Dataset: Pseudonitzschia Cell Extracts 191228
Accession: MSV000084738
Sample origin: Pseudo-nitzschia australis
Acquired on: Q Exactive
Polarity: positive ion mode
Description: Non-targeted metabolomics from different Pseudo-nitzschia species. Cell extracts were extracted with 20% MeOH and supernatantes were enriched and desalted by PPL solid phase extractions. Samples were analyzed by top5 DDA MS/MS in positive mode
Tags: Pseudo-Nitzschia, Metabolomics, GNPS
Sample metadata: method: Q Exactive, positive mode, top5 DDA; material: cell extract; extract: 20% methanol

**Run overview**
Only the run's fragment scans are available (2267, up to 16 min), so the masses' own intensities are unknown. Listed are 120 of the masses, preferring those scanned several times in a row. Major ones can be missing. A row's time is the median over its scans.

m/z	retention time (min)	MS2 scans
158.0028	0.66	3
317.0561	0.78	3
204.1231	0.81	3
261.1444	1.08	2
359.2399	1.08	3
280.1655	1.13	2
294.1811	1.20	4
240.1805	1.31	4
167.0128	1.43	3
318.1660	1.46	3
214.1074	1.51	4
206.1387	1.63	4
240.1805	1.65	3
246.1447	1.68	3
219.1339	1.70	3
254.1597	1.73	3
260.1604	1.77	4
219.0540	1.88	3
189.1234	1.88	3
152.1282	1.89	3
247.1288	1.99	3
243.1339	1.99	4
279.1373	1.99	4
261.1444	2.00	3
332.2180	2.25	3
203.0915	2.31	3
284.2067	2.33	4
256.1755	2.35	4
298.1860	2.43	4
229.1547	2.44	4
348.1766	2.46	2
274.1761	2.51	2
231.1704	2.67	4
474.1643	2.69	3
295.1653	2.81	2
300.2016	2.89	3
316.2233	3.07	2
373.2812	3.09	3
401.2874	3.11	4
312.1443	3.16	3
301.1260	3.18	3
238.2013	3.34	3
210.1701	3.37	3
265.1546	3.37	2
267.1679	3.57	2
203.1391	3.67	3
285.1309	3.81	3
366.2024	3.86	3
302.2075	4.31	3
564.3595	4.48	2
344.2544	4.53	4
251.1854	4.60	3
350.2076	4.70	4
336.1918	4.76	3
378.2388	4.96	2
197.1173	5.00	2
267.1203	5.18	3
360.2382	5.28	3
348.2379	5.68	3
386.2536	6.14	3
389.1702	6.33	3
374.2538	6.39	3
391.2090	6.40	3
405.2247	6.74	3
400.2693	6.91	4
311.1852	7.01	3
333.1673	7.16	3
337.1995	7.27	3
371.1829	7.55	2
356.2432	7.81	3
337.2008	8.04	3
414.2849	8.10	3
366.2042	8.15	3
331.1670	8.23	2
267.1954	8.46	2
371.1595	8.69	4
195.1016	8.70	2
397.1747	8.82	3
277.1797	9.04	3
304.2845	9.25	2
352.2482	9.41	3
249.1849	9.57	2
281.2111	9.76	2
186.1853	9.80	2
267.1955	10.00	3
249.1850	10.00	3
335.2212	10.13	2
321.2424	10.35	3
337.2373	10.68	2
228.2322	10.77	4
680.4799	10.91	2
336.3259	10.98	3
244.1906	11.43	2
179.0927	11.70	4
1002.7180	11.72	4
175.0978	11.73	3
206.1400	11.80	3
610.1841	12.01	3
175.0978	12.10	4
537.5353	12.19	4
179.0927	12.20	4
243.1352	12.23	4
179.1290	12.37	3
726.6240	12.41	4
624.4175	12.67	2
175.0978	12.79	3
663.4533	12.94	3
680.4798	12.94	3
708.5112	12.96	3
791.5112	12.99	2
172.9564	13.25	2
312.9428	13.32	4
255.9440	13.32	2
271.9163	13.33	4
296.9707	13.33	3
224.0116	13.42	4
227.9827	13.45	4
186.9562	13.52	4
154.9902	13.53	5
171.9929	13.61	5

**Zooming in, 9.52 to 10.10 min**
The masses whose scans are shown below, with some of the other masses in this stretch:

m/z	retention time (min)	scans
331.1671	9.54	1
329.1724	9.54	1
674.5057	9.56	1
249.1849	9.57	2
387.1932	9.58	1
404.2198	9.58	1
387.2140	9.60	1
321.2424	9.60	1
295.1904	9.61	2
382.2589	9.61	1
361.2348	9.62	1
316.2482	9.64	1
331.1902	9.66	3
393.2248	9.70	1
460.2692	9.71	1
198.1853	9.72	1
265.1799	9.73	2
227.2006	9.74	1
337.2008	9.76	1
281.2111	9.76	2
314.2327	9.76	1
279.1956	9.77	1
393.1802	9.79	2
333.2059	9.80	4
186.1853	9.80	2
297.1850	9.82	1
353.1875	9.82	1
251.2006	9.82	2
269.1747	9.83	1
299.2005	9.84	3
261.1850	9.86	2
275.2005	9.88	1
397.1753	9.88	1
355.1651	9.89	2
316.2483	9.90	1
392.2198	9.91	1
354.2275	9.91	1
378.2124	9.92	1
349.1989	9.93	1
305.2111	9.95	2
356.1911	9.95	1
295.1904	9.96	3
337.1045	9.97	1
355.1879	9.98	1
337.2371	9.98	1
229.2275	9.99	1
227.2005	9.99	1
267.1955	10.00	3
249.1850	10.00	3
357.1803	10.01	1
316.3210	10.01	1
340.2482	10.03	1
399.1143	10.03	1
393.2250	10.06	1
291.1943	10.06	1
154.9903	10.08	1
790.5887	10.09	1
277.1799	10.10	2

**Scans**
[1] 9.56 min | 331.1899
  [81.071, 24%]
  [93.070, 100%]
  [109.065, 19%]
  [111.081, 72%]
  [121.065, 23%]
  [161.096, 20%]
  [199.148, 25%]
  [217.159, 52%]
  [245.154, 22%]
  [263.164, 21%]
Best ion formula, uncertain: C20H27O4+.
Peak assignments:
- 81.071 = C6H9+
- 93.070 = C7H9+
- 109.065 = C7H9O+
- 111.081 = C7H11O+
- 121.065 = C8H9O+
- 161.096 = C11H13O+
- 199.148 = C15H19+
- 217.159 = C15H21O+
- 245.154 = C16H21O2+ loss of C4H6O2
- 263.164 = C16H23O3+ loss of C4H4O

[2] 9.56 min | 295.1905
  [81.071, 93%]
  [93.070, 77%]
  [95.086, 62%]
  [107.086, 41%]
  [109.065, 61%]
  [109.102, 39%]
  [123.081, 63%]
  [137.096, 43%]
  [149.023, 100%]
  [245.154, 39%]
Ion formula C17H27O4+; adduct and structure open.
Peak assignments:
- 81.071 = C6H9+
- 93.070 = C7H9+
- 95.086 = C7H11+
- 107.086 = C8H11+
- 109.065 = C7H9O+
- 109.102 = C8H13+
- 123.081 = C8H11O+
- 137.096 = C9H13O+
- 149.023 = C8H5O3+
- 245.154 = C16H21O2+

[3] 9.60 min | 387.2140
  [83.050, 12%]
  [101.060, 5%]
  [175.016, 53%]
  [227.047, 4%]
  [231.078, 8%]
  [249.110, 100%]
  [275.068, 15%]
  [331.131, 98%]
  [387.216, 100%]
Best ion formula, uncertain: C21H32NaO5+.
Peak assignments:
- 83.050 = C5H7O+
- 101.060 = C5H9O2+
- 249.110 = C12H18NaO4+
- 387.216 = precursor

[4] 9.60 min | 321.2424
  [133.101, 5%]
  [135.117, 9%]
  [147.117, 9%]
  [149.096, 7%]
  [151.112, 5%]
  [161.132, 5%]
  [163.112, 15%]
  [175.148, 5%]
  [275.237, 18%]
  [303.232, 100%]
Likely formula C20H32O3 ([M+H]+, ion C20H33O3+).
Peak assignments:
- 133.101 = C10H13+
- 135.117 = C10H15+
- 147.117 = C11H15+
- 149.096 = C10H13O+
- 151.112 = C10H15O+
- 161.132 = C12H17+
- 163.112 = C11H15O+
- 175.148 = C13H19+
- 275.237 = C19H31O+ loss of CH2O2
- 303.232 = C20H31O2+ loss of H2O
Chance of each structure for C20H32O3 [M+H]+:
- 35% 12,15-Epoxy-13,14-dimethyloctadeca-12,14,16-trienoic acid, CC=Cc1oc(CCCCCCCCCCC(=O)O)c(C)c1C
- 6% 6-Oxocativic acid, CC1=CC(=O)C2C(C)(C)CCCC2(C)C1CCC(C)CC(=O)O
- 59% not listed

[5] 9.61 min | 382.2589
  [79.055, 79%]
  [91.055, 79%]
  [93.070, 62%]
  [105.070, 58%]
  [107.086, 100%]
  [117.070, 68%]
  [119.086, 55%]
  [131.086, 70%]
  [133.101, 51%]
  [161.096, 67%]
Likely formula C21H32O5 ([M+NH4]+, ion C21H36NO5+).
Peak assignments:
- 79.055 = C6H7+
- 91.055 = C7H7+
- 93.070 = C7H9+
- 105.070 = C8H9+
- 107.086 = C8H11+
- 117.070 = C9H9+
- 119.086 = C9H11+
- 131.086 = C10H11+
- 133.101 = C10H13+
- 161.096 = C11H13O+

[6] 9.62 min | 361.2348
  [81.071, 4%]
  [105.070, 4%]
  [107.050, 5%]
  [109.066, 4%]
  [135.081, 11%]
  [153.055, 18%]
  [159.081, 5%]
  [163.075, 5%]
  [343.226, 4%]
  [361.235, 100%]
Best ion formula, uncertain: C20H34NaO4+.
Peak assignments:
- 81.071 = C6H9+
- 105.070 = C8H9+
- 107.050 = C7H7O+
- 109.066 = C7H9O+
- 135.081 = C9H11O+
- 153.055 = C8H9O3+
- 159.081 = C11H11O+
- 163.075 = C10H11O2+
- 361.235 = precursor

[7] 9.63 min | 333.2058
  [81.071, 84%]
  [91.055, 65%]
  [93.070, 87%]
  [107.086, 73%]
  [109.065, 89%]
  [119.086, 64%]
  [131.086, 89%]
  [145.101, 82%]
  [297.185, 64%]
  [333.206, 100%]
Ion formula C20H29O4+; adduct and structure open.
Peak assignments:
- 81.071 = C6H9+
- 91.055 = C7H7+
- 93.070 = C7H9+
- 107.086 = C8H11+
- 109.065 = C7H9O+
- 119.086 = C9H11+
- 131.086 = C10H11+
- 145.101 = C11H13+
- 297.185 = C20H25O2+ loss of 2 H2O
- 333.206 = precursor

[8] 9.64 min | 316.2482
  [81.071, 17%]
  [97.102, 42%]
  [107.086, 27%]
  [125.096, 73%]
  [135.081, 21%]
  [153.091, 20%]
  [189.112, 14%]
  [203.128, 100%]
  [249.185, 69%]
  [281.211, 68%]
Ion formula C17H34NO4+; adduct and structure open.
Peak assignments:
- 81.071 = C6H9+
- 97.102 = C7H13+
- 107.086 = C8H11+
- 125.096 = C8H13O+
- 135.081 = C9H11O+
- 153.091 = C9H13O2+
- 189.112 = C9H17O4+
- 203.128 = C10H19O4+
- 249.185 = C16H25O2+
- 281.211 = C17H29O3+ loss of H2O + NH3

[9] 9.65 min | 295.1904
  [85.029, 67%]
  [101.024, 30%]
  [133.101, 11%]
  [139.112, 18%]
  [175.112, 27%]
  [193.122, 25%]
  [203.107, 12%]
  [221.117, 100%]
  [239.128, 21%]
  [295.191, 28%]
Likely formula C17H26O4 ([M+H]+, ion C17H27O4+).
Peak assignments:
- 85.029 = C4H5O2+
- 101.024 = C4H5O3+
- 133.101 = C10H13+
- 139.112 = C9H15O+
- 175.112 = C12H15O+
- 193.122 = C12H17O2+
- 221.117 = C13H17O3+ loss of C4H10O
- 239.128 = C13H19O4+ loss of C4H8
- 295.191 = precursor

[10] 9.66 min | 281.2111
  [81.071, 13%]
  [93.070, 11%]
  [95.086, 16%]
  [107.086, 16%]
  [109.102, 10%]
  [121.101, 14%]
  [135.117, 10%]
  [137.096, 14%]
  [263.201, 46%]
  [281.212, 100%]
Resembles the [M+H-2H2O]+ spectrum of FA 18:2;O3 (m/z 293.2111); the precursor differs by -C. (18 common, 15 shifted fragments) Ion formula C17H29O3+. The link is tentative.
Peak assignments:
- 81.071 = C6H9+
- 93.070 = C7H9+
- 95.086 = C7H11+
- 107.086 = C8H11+
- 109.102 = C8H13+
- 121.101 = C9H13+
- 135.117 = C10H15+
- 137.096 = C9H13O+
- 263.201 = C17H27O2+ loss of H2O
- 281.212 = precursor

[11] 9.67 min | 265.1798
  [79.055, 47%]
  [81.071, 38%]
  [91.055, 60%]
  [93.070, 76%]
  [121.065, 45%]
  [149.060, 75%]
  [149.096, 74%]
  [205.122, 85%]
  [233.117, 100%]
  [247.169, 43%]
Ion formula C16H25O3+; adduct and structure open.
Peak assignments:
- 79.055 = C6H7+
- 81.071 = C6H9+
- 91.055 = C7H7+
- 93.070 = C7H9+
- 121.065 = C8H9O+
- 149.060 = C9H9O2+
- 149.096 = C10H13O+
- 205.122 = C13H17O2+ loss of C3H8O
- 247.169 = C16H23O2+ loss of H2O

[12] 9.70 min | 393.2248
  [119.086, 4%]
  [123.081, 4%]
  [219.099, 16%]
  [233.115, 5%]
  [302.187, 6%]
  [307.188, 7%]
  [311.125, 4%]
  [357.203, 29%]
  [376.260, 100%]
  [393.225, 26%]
Best ion formula, uncertain: C20H34NaO6+. The call may need more than this one scan.

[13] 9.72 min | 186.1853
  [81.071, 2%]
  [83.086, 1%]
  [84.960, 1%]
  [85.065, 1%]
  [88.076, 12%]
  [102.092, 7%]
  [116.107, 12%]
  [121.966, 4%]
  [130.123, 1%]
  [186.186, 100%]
Ion formula C11H24NO+; adduct and structure open.
Peak assignments:
- 81.071 = C6H9+
- 83.086 = C6H11+
- 85.065 = C5H9O+
- 88.076 = C4H10NO+ loss of C7H14
- 102.092 = C5H12NO+ loss of C6H12
- 116.107 = C6H14NO+ loss of C5H10
- 130.123 = C7H16NO+ loss of C4H8
- 186.186 = precursor

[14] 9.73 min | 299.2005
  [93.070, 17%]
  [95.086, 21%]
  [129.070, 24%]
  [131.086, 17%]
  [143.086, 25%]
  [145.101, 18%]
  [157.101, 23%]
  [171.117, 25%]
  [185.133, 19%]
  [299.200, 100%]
Ion formula C20H27O2+; adduct and structure open.
Peak assignments:
- 93.070 = C7H9+
- 95.086 = C7H11+
- 129.070 = C10H9+
- 131.086 = C10H11+
- 143.086 = C11H11+
- 145.101 = C11H13+
- 157.101 = C12H13+
- 171.117 = C13H15+
- 185.133 = C14H17+
- 299.200 = precursor

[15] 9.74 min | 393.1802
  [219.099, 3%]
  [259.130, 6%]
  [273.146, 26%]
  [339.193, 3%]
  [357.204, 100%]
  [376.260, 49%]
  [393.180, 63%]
Likely formula C20H31ClO4 ([M+Na]+, ion C20H31ClNaO4+).
Peak assignments:
- 259.130 = C14H20NaO3+
- 273.146 = C15H22NaO3+
- 357.204 = C20H30NaO4+ loss of HCl
- 393.180 = precursor

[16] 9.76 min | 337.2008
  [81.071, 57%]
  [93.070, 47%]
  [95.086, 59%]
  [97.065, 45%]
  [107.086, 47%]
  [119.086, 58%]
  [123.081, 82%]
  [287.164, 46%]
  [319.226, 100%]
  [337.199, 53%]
Best ion formula, uncertain: C19H29O5+. The call may need more than this one scan.
Peak assignments:
- 81.071 = C6H9+
- 93.070 = C7H9+
- 95.086 = C7H11+
- 97.065 = C6H9O+
- 107.086 = C8H11+
- 119.086 = C9H11+
- 123.081 = C8H11O+
- 287.164 = C18H23O3+
- 337.199 = precursor

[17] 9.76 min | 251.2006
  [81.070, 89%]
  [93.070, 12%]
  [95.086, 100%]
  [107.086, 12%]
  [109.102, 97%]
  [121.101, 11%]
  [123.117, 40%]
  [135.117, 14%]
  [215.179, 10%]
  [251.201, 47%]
Ion formula C16H27O2+; adduct and structure open.
Peak assignments:
- 81.070 = C6H9+
- 93.070 = C7H9+
- 95.086 = C7H11+
- 107.086 = C8H11+
- 109.102 = C8H13+
- 121.101 = C9H13+
- 123.117 = C9H15+
- 135.117 = C10H15+
- 215.179 = C16H23+ loss of 2 H2O
- 251.201 = precursor

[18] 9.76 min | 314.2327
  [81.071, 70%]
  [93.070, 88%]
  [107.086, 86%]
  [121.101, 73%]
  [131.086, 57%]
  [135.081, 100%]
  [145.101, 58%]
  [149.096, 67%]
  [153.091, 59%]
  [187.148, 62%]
Ion formula C17H32NO4+; adduct and structure open.
Peak assignments:
- 81.071 = C6H9+
- 93.070 = C7H9+
- 107.086 = C8H11+
- 121.101 = C9H13+
- 131.086 = C10H11+
- 135.081 = C9H11O+
- 145.101 = C11H13+
- 149.096 = C10H13O+
- 153.091 = C9H13O2+
- 187.148 = C14H19+

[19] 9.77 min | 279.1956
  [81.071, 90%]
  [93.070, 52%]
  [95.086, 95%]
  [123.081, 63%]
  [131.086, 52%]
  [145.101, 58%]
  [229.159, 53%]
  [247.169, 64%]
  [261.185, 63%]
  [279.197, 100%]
Ion formula C17H27O3+; adduct and structure open.
Peak assignments:
- 81.071 = C6H9+
- 93.070 = C7H9+
- 95.086 = C7H11+
- 123.081 = C8H11O+
- 131.086 = C10H11+
- 145.101 = C11H13+
- 229.159 = C16H21O+
- 247.169 = C16H23O2+ loss of CH4O
- 261.185 = C17H25O2+ loss of H2O
- 279.197 = precursor

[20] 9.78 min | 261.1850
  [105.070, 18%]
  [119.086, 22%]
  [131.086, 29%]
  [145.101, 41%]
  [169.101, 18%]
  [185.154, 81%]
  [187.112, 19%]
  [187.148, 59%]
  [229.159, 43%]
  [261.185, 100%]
Ion formula C17H25O2+; adduct and structure open.
Peak assignments:
- 105.070 = C8H9+
- 119.086 = C9H11+
- 131.086 = C10H11+
- 145.101 = C11H13+
- 185.154 = C11H21O2+ loss of C6H4
- 187.112 = C13H15O+ loss of C4H10O
- 187.148 = C14H19+ loss of C3H6O2
- 229.159 = C16H21O+ loss of CH4O
- 261.185 = precursor

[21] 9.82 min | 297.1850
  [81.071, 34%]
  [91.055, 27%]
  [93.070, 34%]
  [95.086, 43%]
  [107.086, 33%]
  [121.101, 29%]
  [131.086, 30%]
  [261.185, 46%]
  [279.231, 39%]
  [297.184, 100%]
Ion formula C20H25O2+; adduct and structure open.
Peak assignments:
- 81.071 = C6H9+
- 91.055 = C7H7+
- 93.070 = C7H9+
- 95.086 = C7H11+
- 107.086 = C8H11+
- 121.101 = C9H13+
- 131.086 = C10H11+
- 297.184 = precursor

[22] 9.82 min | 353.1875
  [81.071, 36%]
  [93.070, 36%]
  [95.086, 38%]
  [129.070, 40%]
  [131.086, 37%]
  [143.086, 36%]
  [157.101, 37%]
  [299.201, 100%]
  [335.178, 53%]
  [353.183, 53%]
Losses from the precursor: H2O to 335.178. Small ions: 157.101 C12H13+, 143.086 C11H11+, 131.086 C10H11+, 129.070 C10H9+, 95.086 C7H11+, 93.070 C7H9+, 81.071 C6H9+. No formula scored well. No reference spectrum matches. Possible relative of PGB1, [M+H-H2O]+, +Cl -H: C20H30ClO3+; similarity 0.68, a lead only.

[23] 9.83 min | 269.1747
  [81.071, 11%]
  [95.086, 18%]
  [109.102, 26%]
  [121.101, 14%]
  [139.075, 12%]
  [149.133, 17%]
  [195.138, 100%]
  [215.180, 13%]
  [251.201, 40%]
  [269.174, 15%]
Ion formula C15H25O4+; adduct and structure open.
Peak assignments:
- 81.071 = C6H9+
- 95.086 = C7H11+
- 109.102 = C8H13+
- 121.101 = C9H13+
- 139.075 = C8H11O2+
- 149.133 = C11H17+
- 195.138 = C12H19O2+ loss of C3H6O2
- 269.174 = precursor

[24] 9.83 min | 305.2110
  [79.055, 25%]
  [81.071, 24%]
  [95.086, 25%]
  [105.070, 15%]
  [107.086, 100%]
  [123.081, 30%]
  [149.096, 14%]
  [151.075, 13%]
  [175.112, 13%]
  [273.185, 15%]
Ion formula C19H29O3+; adduct and structure open.
Peak assignments:
- 79.055 = C6H7+
- 81.071 = C6H9+
- 95.086 = C7H11+
- 105.070 = C8H9+
- 107.086 = C8H11+
- 123.081 = C8H11O+
- 149.096 = C10H13O+
- 151.075 = C9H11O2+
- 175.112 = C12H15O+
- 273.185 = C18H25O2+ loss of CH4O

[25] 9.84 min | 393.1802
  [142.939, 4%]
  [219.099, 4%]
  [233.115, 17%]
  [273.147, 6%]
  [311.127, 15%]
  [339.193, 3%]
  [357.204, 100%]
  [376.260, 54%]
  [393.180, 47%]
Likely formula C20H31ClO4 ([M+Na]+, ion C20H31ClNaO4+).
Peak assignments:
- 233.115 = C12H18NaO3+
- 273.147 = C15H22NaO3+
- 357.204 = C20H30NaO4+ loss of HCl
- 393.180 = precursor

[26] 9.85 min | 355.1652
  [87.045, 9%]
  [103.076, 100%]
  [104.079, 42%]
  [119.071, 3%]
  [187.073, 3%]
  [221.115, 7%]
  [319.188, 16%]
Losses from the precursor: HCl to 319.188. Small ions: 103.076 C5H11O2+, 87.045 C4H7O2+. No formula scored well. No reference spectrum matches.

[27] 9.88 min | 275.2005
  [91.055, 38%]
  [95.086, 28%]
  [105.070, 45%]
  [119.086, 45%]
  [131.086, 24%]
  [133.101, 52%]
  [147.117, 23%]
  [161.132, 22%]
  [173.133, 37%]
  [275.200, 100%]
Ion formula C18H27O2+; adduct and structure open. Likely class: Fatty Acyls.
Peak assignments:
- 91.055 = C7H7+
- 95.086 = C7H11+
- 105.070 = C8H9+
- 119.086 = C9H11+
- 131.086 = C10H11+
- 133.101 = C10H13+
- 147.117 = C11H15+
- 161.132 = C12H17+
- 173.133 = C13H17+
- 275.200 = precursor

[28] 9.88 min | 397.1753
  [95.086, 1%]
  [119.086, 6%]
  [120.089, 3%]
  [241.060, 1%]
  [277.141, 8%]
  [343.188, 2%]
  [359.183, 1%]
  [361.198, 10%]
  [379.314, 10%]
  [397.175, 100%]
Losses from the precursor: HCl to 361.198. Small ions: 119.086 C9H11+, 95.086 C7H11+. No formula scored well. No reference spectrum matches.

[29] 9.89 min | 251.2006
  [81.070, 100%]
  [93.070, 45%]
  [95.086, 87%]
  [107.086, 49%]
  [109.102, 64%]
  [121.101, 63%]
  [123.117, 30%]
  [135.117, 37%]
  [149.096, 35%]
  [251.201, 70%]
Ion formula C16H27O2+; adduct and structure open.
Peak assignments:
- 81.070 = C6H9+
- 93.070 = C7H9+
- 95.086 = C7H11+
- 107.086 = C8H11+
- 109.102 = C8H13+
- 121.101 = C9H13+
- 123.117 = C9H15+
- 135.117 = C10H15+
- 149.096 = C10H13O+
- 251.201 = precursor

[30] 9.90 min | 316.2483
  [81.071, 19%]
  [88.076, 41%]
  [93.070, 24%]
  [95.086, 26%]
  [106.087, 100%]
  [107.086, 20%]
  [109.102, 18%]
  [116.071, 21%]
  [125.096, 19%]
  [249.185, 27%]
Ion formula C17H34NO4+; adduct and structure open.
Peak assignments:
- 81.071 = C6H9+
- 93.070 = C7H9+
- 95.086 = C7H11+
- 107.086 = C8H11+
- 109.102 = C8H13+
- 125.096 = C8H13O+
- 249.185 = C16H25O2+

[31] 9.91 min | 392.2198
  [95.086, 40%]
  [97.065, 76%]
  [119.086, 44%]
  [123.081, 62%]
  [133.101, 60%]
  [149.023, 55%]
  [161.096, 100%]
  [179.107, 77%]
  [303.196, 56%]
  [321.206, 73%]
Small ions: 149.023 C8H5O3+, 133.101 C10H13+, 123.081 C8H11O+, 119.086 C9H11+, 97.065 C6H9O+, 95.086 C7H11+. Ranked ion formulas (unconfirmed): C18H35NO6P+ 0.16. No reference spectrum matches.

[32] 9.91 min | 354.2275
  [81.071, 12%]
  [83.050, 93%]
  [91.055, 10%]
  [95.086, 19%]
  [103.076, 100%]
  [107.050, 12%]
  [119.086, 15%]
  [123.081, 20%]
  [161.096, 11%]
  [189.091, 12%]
Likely formula C19H28O5 ([M+NH4]+, ion C19H32NO5+).
Peak assignments:
- 81.071 = C6H9+
- 83.050 = C5H7O+
- 91.055 = C7H7+
- 95.086 = C7H11+
- 103.076 = C5H11O2+
- 107.050 = C7H7O+
- 119.086 = C9H11+
- 123.081 = C8H11O+
- 161.096 = C11H13O+
- 189.091 = C12H13O2+

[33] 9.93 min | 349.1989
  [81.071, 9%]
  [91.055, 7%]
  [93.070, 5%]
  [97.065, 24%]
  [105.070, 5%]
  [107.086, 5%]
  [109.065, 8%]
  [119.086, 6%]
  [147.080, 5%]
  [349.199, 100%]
Best ion formula, uncertain: C18H30NaO5+. Another ion of the same compound would help confirm this.
Peak assignments:
- 81.071 = C6H9+
- 91.055 = C7H7+
- 93.070 = C7H9+
- 97.065 = C6H9O+
- 105.070 = C8H9+
- 107.086 = C8H11+
- 109.065 = C7H9O+
- 119.086 = C9H11+
- 147.080 = C10H11O+
- 349.199 = precursor

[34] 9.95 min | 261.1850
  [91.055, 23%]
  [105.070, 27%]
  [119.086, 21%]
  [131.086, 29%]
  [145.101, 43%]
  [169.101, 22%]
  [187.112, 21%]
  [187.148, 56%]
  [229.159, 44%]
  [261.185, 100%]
Ion formula C17H25O2+; adduct and structure open.
Peak assignments:
- 91.055 = C7H7+
- 105.070 = C8H9+
- 119.086 = C9H11+
- 131.086 = C10H11+
- 145.101 = C11H13+
- 187.112 = C13H15O+ loss of C4H10O
- 187.148 = C14H19+ loss of C3H6O2
- 229.159 = C16H21O+ loss of CH4O
- 261.185 = precursor

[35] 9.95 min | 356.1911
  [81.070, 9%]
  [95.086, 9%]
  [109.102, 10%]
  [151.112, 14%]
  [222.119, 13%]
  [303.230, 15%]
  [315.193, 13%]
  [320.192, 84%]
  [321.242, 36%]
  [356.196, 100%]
Best ion formula, uncertain: C20H28NaO4+. The selected precursor is its M+1 isotope peak.

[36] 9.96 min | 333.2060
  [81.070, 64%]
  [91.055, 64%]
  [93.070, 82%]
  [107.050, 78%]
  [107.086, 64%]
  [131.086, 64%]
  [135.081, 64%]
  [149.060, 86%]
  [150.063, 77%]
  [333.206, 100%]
Ion formula C20H29O4+; adduct and structure open.
Peak assignments:
- 81.070 = C6H9+
- 91.055 = C7H7+
- 93.070 = C7H9+
- 107.050 = C7H7O+
- 107.086 = C8H11+
- 131.086 = C10H11+
- 135.081 = C9H11O+
- 149.060 = C9H9O2+
- 333.206 = precursor

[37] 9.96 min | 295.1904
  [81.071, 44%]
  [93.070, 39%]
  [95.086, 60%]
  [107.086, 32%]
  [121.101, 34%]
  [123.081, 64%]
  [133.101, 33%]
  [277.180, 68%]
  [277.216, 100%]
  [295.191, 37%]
Ion formula C17H27O4+; adduct and structure open.
Peak assignments:
- 81.071 = C6H9+
- 93.070 = C7H9+
- 95.086 = C7H11+
- 107.086 = C8H11+
- 121.101 = C9H13+
- 123.081 = C8H11O+
- 133.101 = C10H13+
- 277.180 = C17H25O3+ loss of H2O
- 295.191 = precursor

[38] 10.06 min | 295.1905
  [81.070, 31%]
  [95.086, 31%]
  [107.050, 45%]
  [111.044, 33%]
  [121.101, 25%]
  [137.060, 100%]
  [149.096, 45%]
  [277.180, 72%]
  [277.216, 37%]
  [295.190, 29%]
Ion formula C17H27O4+; adduct and structure open.
Peak assignments:
- 81.070 = C6H9+
- 95.086 = C7H11+
- 107.050 = C7H7O+
- 111.044 = C6H7O2+
- 121.101 = C9H13+
- 137.060 = C8H9O2+
- 149.096 = C10H13O+
- 277.180 = C17H25O3+ loss of H2O
- 295.190 = precursor

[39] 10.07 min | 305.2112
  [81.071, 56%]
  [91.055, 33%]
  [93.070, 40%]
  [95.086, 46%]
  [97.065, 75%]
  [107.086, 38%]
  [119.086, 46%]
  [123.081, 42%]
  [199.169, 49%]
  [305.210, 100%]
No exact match. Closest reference: FA 18:3;O2 ([M+H-H2O]+ 293.2111), shifted by +12.0000 (+C). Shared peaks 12, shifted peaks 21. Ion formula C19H29O3+. The formula is firmer than the structure.
Peak assignments:
- 81.071 = C6H9+
- 91.055 = C7H7+
- 93.070 = C7H9+
- 95.086 = C7H11+
- 97.065 = C6H9O+
- 107.086 = C8H11+
- 119.086 = C9H11+
- 123.081 = C8H11O+
- 305.210 = precursor

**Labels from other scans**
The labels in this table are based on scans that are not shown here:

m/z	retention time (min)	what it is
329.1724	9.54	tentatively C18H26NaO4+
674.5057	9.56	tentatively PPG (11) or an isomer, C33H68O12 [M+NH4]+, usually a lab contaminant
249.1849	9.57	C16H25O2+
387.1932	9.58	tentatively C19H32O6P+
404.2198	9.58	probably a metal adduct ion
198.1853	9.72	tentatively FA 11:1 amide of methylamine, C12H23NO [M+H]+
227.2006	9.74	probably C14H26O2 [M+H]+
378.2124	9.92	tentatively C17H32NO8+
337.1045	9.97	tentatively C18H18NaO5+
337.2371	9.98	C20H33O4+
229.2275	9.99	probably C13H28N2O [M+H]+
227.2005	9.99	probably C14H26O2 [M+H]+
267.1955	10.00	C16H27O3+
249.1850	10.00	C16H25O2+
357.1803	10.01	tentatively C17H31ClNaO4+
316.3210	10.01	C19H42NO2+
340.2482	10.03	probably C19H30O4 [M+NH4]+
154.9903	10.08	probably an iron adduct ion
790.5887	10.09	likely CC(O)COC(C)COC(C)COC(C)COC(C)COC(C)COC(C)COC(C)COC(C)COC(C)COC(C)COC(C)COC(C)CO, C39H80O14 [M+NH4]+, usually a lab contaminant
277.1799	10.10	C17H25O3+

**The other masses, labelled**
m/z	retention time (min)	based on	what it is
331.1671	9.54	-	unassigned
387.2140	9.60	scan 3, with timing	probably [M+Na]+ of the molecule that gives 382.2589 (C21H32O5)
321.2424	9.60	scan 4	probably C20H32O3 [M+H]+
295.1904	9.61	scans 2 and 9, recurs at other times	probably C17H26O4 [M+H]+ (perhaps background, or a peak's tail)
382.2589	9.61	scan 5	probably C21H32O5 [M+NH4]+
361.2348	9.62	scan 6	tentatively C20H34NaO4+
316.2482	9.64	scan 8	C17H34NO4+
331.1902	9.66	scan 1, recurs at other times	tentatively C20H27O4+ (perhaps background, or a peak's tail)
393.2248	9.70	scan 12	tentatively C20H34NaO6+
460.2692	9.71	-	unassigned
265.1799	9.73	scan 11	C16H25O3+
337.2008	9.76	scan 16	tentatively C19H29O5+
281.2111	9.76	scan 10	C17H29O3+
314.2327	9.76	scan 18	C17H32NO4+
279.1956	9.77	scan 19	C17H27O3+
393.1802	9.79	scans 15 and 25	probably C20H31ClO4 [M+Na]+
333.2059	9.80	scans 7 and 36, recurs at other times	C20H29O4+ (perhaps background, or a peak's tail)
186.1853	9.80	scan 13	C11H24NO+
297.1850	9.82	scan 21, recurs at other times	C20H25O2+ (perhaps background, or a peak's tail)
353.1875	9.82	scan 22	unassigned
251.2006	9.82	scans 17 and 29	C16H27O2+
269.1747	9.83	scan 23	C15H25O4+
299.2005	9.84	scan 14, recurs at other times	C20H27O2+ (perhaps background, or a peak's tail)
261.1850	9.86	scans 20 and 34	C17H25O2+
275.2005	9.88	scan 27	C18H27O2+
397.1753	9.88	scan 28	unassigned
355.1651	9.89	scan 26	unassigned
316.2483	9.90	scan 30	C17H34NO4+
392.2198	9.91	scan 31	unassigned
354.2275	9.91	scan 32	probably C19H28O5 [M+NH4]+
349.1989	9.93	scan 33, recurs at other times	tentatively C18H30NaO5+ (perhaps background, or a peak's tail)
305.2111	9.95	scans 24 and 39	C19H29O3+
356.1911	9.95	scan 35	perhaps an isotope peak of C20H28NaO4+
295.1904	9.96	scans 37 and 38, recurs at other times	C17H27O4+ (perhaps background, or a peak's tail)
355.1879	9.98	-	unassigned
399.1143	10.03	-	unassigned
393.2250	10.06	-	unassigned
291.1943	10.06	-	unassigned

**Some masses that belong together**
- At 9.61 min, 2 masses probably come from one molecule, C21H32O5: 382.2589 [M+NH4]+ and 387.2140 [M+Na]+.